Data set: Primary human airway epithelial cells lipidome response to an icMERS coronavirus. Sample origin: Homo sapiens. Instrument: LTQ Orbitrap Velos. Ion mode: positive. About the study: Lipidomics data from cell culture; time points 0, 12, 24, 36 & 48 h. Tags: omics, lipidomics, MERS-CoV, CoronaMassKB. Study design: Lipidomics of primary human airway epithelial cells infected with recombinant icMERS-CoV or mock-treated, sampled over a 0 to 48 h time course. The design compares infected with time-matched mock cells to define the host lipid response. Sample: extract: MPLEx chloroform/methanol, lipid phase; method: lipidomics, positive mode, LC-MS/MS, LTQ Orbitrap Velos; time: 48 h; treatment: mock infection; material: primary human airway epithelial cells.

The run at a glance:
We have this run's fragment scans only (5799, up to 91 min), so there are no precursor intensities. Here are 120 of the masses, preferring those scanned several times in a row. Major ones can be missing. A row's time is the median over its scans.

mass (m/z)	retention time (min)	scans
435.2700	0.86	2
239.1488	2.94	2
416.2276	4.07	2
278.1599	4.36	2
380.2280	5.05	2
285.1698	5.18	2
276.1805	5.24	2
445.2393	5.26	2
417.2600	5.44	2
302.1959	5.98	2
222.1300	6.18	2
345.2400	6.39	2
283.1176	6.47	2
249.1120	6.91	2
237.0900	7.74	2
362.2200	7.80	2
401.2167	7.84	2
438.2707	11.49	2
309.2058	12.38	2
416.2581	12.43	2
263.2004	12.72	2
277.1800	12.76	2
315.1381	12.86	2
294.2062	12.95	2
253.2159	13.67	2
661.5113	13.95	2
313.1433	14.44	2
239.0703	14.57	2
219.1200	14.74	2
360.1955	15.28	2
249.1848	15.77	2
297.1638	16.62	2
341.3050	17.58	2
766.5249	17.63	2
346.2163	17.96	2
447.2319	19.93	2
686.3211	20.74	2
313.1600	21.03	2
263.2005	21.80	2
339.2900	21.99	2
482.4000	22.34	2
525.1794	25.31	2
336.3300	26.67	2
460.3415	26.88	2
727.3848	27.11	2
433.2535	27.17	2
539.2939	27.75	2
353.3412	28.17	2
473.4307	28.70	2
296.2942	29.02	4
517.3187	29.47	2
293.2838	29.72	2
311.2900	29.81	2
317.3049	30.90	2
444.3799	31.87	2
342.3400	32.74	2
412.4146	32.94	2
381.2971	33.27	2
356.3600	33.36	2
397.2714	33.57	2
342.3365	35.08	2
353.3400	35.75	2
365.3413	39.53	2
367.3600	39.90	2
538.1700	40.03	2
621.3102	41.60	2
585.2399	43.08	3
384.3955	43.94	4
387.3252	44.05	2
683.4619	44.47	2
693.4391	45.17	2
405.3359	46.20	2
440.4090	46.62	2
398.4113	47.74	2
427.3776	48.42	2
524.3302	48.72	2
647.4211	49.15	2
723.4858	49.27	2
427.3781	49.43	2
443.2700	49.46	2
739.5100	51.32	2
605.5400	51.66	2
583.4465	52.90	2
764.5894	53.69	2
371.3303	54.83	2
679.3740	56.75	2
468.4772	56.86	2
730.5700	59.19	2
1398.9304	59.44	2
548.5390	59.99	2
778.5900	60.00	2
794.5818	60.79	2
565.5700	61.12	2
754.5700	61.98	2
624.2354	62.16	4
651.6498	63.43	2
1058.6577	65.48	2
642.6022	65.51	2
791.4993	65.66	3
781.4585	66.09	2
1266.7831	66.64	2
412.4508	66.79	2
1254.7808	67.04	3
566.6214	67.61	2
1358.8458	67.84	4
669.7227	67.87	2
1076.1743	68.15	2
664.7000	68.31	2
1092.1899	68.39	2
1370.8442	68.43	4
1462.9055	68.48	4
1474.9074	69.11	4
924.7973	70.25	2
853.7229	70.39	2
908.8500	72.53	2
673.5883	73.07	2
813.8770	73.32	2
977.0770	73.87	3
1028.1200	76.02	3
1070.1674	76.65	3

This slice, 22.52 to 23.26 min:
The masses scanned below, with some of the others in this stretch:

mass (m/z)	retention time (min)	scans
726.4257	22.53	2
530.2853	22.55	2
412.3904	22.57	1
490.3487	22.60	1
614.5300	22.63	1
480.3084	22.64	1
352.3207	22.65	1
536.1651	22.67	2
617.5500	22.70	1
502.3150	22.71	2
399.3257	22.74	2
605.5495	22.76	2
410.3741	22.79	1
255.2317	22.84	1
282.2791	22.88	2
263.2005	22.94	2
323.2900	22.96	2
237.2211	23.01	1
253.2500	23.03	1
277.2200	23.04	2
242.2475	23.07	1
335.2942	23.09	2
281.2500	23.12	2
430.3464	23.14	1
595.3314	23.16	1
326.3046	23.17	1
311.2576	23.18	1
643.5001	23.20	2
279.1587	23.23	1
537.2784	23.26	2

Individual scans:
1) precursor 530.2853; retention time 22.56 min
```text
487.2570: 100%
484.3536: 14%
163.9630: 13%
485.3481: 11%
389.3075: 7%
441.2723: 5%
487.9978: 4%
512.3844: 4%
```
Composition C24H46NNaO8P+; not identified further. A better scan would help confirm this. Much of the strong signal is not assigned to this ion.

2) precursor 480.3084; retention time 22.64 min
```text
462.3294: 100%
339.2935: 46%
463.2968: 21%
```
Tentative composition C23H47NO7P+. Much of the strong signal is not assigned to this ion.

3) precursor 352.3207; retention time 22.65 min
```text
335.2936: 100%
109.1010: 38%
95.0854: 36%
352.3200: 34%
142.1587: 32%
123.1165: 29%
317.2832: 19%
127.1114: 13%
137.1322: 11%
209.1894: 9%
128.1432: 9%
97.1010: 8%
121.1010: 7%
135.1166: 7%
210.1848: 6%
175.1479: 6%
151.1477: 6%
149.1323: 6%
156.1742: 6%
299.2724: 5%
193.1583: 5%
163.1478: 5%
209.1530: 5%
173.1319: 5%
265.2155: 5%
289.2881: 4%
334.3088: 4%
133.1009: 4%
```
Composition C22H42NO2+; not identified further.
Fragment ions: 352.3200: C22H42NO2+ (precursor); 335.2936: C22H39O2+; 334.3088: C22H40NO+; 317.2832: C22H37O+; 299.2724: C22H35+; 289.2881: C21H37+; 265.2155: C17H29O2+; 210.1848: C13H24NO+; 209.1894: C14H25O+; 209.1530: C13H21O2+; 193.1583: C13H21O+; 175.1479: C13H19+; 173.1319: C13H17+; 163.1478: C12H19+; 156.1742: C10H22N+; 151.1477: C11H19+; 149.1323: C11H17+; 142.1587: C9H20N+; 137.1322: C10H17+; 135.1166: C10H15+; 133.1009: C10H13+; 128.1432: C8H18N+; 127.1114: C8H15O+; 123.1165: C9H15+; 121.1010: C9H13+; 109.1010: C8H13+; 97.1010: C7H13+; 95.0854: C7H11+

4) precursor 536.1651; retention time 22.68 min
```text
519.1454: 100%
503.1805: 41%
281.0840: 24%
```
Reads as siloxane background ion. A better scan would help confirm this.

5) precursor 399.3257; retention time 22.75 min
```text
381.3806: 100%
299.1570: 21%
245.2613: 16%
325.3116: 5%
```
Composition C27H43O2+; not identified further. A better scan would help confirm this. Much of the strong signal is not assigned to this ion.

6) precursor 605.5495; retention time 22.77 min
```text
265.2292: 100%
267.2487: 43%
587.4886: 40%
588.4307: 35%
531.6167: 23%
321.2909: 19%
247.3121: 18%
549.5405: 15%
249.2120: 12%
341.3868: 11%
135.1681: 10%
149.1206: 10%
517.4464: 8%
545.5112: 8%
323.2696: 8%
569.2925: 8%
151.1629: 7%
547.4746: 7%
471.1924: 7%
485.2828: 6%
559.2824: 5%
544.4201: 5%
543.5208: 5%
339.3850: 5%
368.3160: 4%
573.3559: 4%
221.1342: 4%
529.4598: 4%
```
Composition C39H73O4+; not identified further. A better scan would help confirm this. Much of the strong signal is not assigned to this ion.

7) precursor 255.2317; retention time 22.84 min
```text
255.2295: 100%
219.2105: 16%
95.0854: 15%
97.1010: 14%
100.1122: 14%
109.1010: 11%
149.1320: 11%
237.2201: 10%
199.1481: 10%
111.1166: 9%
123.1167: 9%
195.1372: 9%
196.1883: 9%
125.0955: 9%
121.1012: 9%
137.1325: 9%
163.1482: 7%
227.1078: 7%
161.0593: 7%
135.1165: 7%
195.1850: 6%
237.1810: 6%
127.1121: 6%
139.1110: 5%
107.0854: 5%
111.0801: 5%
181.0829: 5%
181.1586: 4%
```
Composition C16H31O2+; not identified further.
Fragment ions: 255.2295: C16H31O2+ (precursor); 237.2201: C16H29O+; 219.2105: C16H27+; 181.1586: C12H21O+; 139.1110: C9H15O+; 137.1325: C10H17+; 135.1165: C10H15+; 127.1121: C8H15O+; 125.0955: C8H13O+; 123.1167: C9H15+; 121.1012: C9H13+; 111.1166: C8H15+; 111.0801: C7H11O+; 109.1010: C8H13+; 107.0854: C8H11+; 97.1010: C7H13+; 95.0854: C7H11+

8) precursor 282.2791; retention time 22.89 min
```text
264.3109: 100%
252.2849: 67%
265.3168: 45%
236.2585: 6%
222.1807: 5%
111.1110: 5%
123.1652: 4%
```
Tentative composition C18H36NO+. Much of the strong signal is not assigned to this ion.

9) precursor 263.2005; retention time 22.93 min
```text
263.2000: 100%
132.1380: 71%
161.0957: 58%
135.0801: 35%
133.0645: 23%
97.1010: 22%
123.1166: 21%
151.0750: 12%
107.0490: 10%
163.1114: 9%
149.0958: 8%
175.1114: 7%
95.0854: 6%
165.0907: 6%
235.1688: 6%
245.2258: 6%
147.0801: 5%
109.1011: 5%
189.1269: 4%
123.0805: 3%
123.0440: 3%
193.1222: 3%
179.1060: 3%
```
C17H27O2+; most likely C17H26O2 as [M+H]+. No structure assigned.
Fragment ions: 263.2000: C17H27O2+ (precursor); 235.1688: C15H23O2+; 193.1222: C12H17O2+; 189.1269: C13H17O+; 179.1060: C11H15O2+; 175.1114: C12H15O+; 165.0907: C10H13O2+; 163.1114: C11H15O+; 161.0957: C11H13O+; 151.0750: C9H11O2+; 149.0958: C10H13O+; 147.0801: C10H11O+; 135.0801: C9H11O+; 133.0645: C9H9O+; 123.1166: C9H15+; 123.0805: C8H11O+; 123.0440: C7H7O2+; 109.1011: C8H13+; 107.0490: C7H7O+; 97.1010: C7H13+; 95.0854: C7H11+

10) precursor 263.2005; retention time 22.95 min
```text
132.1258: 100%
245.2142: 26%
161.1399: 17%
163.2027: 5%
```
Composition C17H27O2+; not identified further. A better scan would help confirm this. Much of the strong signal is not assigned to this ion.

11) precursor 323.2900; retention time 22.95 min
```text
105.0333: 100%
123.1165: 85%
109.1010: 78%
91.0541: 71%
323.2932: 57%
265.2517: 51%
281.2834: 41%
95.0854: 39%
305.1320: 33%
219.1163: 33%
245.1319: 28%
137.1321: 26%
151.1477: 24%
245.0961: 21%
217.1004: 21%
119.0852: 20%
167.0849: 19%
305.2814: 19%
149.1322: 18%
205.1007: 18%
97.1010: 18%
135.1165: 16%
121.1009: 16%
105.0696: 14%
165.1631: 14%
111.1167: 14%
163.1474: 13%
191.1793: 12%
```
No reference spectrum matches. No formula scored well. By mass alone: 123.1165 C9H15+, 121.1009 C9H13+, 119.0852 C9H11+, 111.1167 C8H15+, 109.1010 C8H13+, 105.0696 C8H9+, 97.1010 C7H13+, 95.0854 C7H11+, 91.0541 C7H7+.

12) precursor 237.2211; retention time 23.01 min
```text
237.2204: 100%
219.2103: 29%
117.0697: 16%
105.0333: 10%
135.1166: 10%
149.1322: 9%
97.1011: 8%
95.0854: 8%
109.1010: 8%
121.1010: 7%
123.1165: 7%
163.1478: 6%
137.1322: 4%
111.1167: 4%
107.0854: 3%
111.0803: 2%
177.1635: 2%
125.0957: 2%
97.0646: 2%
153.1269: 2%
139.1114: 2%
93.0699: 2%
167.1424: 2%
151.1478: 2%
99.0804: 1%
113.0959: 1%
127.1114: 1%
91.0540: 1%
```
Composition C16H29O+; not identified further.
Fragment ions: 237.2204: C16H29O+ (precursor); 219.2103: C16H27+; 177.1635: C13H21+; 167.1424: C11H19O+; 163.1478: C12H19+; 153.1269: C10H17O+; 151.1478: C11H19+; 149.1322: C11H17+; 139.1114: C9H15O+; 137.1322: C10H17+; 135.1166: C10H15+; 127.1114: C8H15O+; 125.0957: C8H13O+; 123.1165: C9H15+; 121.1010: C9H13+; 113.0959: C7H13O+; 111.1167: C8H15+; 111.0803: C7H11O+; 109.1010: C8H13+; 107.0854: C8H11+; 99.0804: C6H11O+; 97.1011: C7H13+; 97.0646: C6H9O+; 95.0854: C7H11+; 93.0699: C7H9+; 91.0540: C7H7+

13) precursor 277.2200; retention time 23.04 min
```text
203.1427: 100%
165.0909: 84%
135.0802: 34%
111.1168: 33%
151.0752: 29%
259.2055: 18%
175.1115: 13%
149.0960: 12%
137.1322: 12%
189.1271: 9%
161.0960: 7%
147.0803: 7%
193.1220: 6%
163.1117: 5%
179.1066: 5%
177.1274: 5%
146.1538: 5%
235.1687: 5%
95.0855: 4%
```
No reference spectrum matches. No formula scored well.

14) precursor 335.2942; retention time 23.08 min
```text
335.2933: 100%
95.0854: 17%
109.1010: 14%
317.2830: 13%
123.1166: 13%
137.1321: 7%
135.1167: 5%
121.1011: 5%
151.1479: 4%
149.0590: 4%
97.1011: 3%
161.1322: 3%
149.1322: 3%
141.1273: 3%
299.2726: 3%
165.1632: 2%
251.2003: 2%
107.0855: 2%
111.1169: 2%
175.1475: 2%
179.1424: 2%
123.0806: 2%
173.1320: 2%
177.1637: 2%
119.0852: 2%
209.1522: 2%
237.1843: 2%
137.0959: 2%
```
C22H39O2+; most likely C22H38O2 as [M+H]+. No structure assigned. Class: Fatty Acyls.
Fragment ions: 335.2933: C22H39O2+ (precursor); 317.2830: C22H37O+; 299.2726: C22H35+; 251.2003: C16H27O2+; 237.1843: C15H25O2+; 179.1424: C12H19O+; 177.1637: C13H21+; 175.1475: C13H19+; 173.1320: C13H17+; 165.1632: C12H21+; 161.1322: C12H17+; 151.1479: C11H19+; 149.1322: C11H17+; 141.1273: C9H17O+; 137.1321: C10H17+; 137.0959: C9H13O+; 135.1167: C10H15+; 123.1166: C9H15+; 123.0806: C8H11O+; 121.1011: C9H13+; 119.0852: C9H11+; 111.1169: C8H15+; 109.1010: C8H13+; 107.0855: C8H11+; 97.1011: C7H13+; 95.0854: C7H11+

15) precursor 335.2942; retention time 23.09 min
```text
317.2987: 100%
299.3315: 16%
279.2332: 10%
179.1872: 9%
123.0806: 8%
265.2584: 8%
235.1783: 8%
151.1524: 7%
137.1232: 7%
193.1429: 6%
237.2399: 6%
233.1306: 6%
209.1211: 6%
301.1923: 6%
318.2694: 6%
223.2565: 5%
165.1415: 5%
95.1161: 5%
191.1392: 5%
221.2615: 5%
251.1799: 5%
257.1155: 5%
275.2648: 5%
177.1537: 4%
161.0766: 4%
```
Composition C22H39O2+; not identified further. A better scan would help confirm this. Much of the strong signal is not assigned to this ion.

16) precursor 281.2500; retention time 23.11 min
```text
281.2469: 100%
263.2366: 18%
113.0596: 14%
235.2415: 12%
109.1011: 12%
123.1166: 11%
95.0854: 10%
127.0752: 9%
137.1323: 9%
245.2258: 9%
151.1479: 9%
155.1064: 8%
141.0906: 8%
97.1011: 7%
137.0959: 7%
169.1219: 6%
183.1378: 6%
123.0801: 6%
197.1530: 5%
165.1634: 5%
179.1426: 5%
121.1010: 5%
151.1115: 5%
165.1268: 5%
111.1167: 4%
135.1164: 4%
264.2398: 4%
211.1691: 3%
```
Tentative composition C18H33O2+.
Fragment ions: 281.2469: C18H33O2+ (precursor); 263.2366: C18H31O+; 245.2258: C18H29+; 235.2415: C17H31+; 211.1691: C13H23O2+; 197.1530: C12H21O2+; 183.1378: C11H19O2+; 179.1426: C12H19O+; 169.1219: C10H17O2+; 165.1634: C12H21+; 165.1268: C11H17O+; 155.1064: C9H15O2+; 151.1479: C11H19+; 151.1115: C10H15O+; 141.0906: C8H13O2+; 137.1323: C10H17+; 137.0959: C9H13O+; 135.1164: C10H15+; 127.0752: C7H11O2+; 123.1166: C9H15+; 123.0801: C8H11O+; 121.1010: C9H13+; 113.0596: C6H9O2+; 111.1167: C8H15+; 109.1011: C8H13+; 97.1011: C7H13+; 95.0854: C7H11+

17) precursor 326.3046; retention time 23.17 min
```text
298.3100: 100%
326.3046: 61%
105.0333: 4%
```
Composition C20H40NO2+; not identified further.
Fragment ions: 326.3046: C20H40NO2+ (precursor); 298.3100: C19H40NO+

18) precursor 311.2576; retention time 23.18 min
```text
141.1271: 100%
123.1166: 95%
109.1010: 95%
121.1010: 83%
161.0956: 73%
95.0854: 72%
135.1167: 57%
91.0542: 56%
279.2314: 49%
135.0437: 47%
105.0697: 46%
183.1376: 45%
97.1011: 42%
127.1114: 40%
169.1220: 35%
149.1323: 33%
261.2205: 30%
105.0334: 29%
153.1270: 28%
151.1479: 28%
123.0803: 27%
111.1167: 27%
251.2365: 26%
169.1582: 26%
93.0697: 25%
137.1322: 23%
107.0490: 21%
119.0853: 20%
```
Composition C19H35O3+; not identified further.
Chance of each structure for C19H34O3 [M+H]+: 17% S-Methoprene, COC(C)(C)CCCC(C)CC=CC(C)=CC(=O)OC(C)C; 83% none of these
Fragment ions: 279.2314: C18H31O2+; 261.2205: C18H29O+; 251.2365: C17H31O+; 183.1376: C11H19O2+; 169.1582: C11H21O+; 169.1220: C10H17O2+; 161.0956: C11H13O+; 153.1270: C10H17O+; 151.1479: C11H19+; 149.1323: C11H17+; 141.1271: C9H17O+; 137.1322: C10H17+; 135.1167: C10H15+; 127.1114: C8H15O+; 123.1166: C9H15+; 123.0803: C8H11O+; 121.1010: C9H13+; 119.0853: C9H11+; 111.1167: C8H15+; 109.1010: C8H13+; 107.0490: C7H7O+; 105.0697: C8H9+; 105.0334: C7H5O+; 97.1011: C7H13+; 95.0854: C7H11+; 93.0697: C7H9+; 91.0542: C7H7+

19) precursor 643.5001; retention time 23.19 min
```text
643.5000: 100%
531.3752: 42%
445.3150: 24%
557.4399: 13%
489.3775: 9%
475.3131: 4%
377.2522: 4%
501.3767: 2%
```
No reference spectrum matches. Candidate ion formulas, none certain: C34H67N4O7+ 0.12.

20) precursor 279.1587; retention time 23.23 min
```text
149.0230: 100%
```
C16H23O4+; most likely C16H22O4 as [M+H]+. No structure assigned. Class: Benzene and substituted derivatives.
Fragment ions: 149.0230: C8H5O3+

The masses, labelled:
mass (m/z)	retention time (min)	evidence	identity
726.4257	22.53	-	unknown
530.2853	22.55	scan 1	probably C24H46NNaO8P+ (the spectrum may be mixed)
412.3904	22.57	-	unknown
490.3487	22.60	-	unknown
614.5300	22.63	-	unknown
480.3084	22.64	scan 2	tentatively C23H47NO7P+ (the spectrum may be mixed)
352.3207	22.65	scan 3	C22H42NO2+
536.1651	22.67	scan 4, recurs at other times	probably a siloxane background ion (perhaps background, or a peak's tail)
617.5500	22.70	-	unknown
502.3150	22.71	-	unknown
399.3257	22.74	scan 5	probably C27H43O2+ (the spectrum may be mixed)
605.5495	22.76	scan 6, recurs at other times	probably C39H73O4+ (the spectrum may be mixed) (perhaps background, or a peak's tail)
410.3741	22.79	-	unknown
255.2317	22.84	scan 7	C16H31O2+
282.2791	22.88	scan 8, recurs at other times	tentatively C18H36NO+ (the spectrum may be mixed) (perhaps background, or a peak's tail)
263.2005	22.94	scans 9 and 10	probably C17H26O2 [M+H]+
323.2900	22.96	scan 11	unknown
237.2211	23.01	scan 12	C16H29O+
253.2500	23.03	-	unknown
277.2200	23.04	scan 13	unknown
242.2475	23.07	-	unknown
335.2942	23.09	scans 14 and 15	probably C22H38O2 [M+H]+
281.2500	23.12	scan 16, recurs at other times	tentatively C18H33O2+ (perhaps background, or a peak's tail)
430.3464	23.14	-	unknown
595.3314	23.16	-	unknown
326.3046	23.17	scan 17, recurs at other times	C20H40NO2+ (perhaps background, or a peak's tail)
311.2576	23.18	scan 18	C19H35O3+
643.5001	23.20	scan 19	unknown
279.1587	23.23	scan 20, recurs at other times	probably C16H22O4 [M+H]+ (perhaps background, or a peak's tail)
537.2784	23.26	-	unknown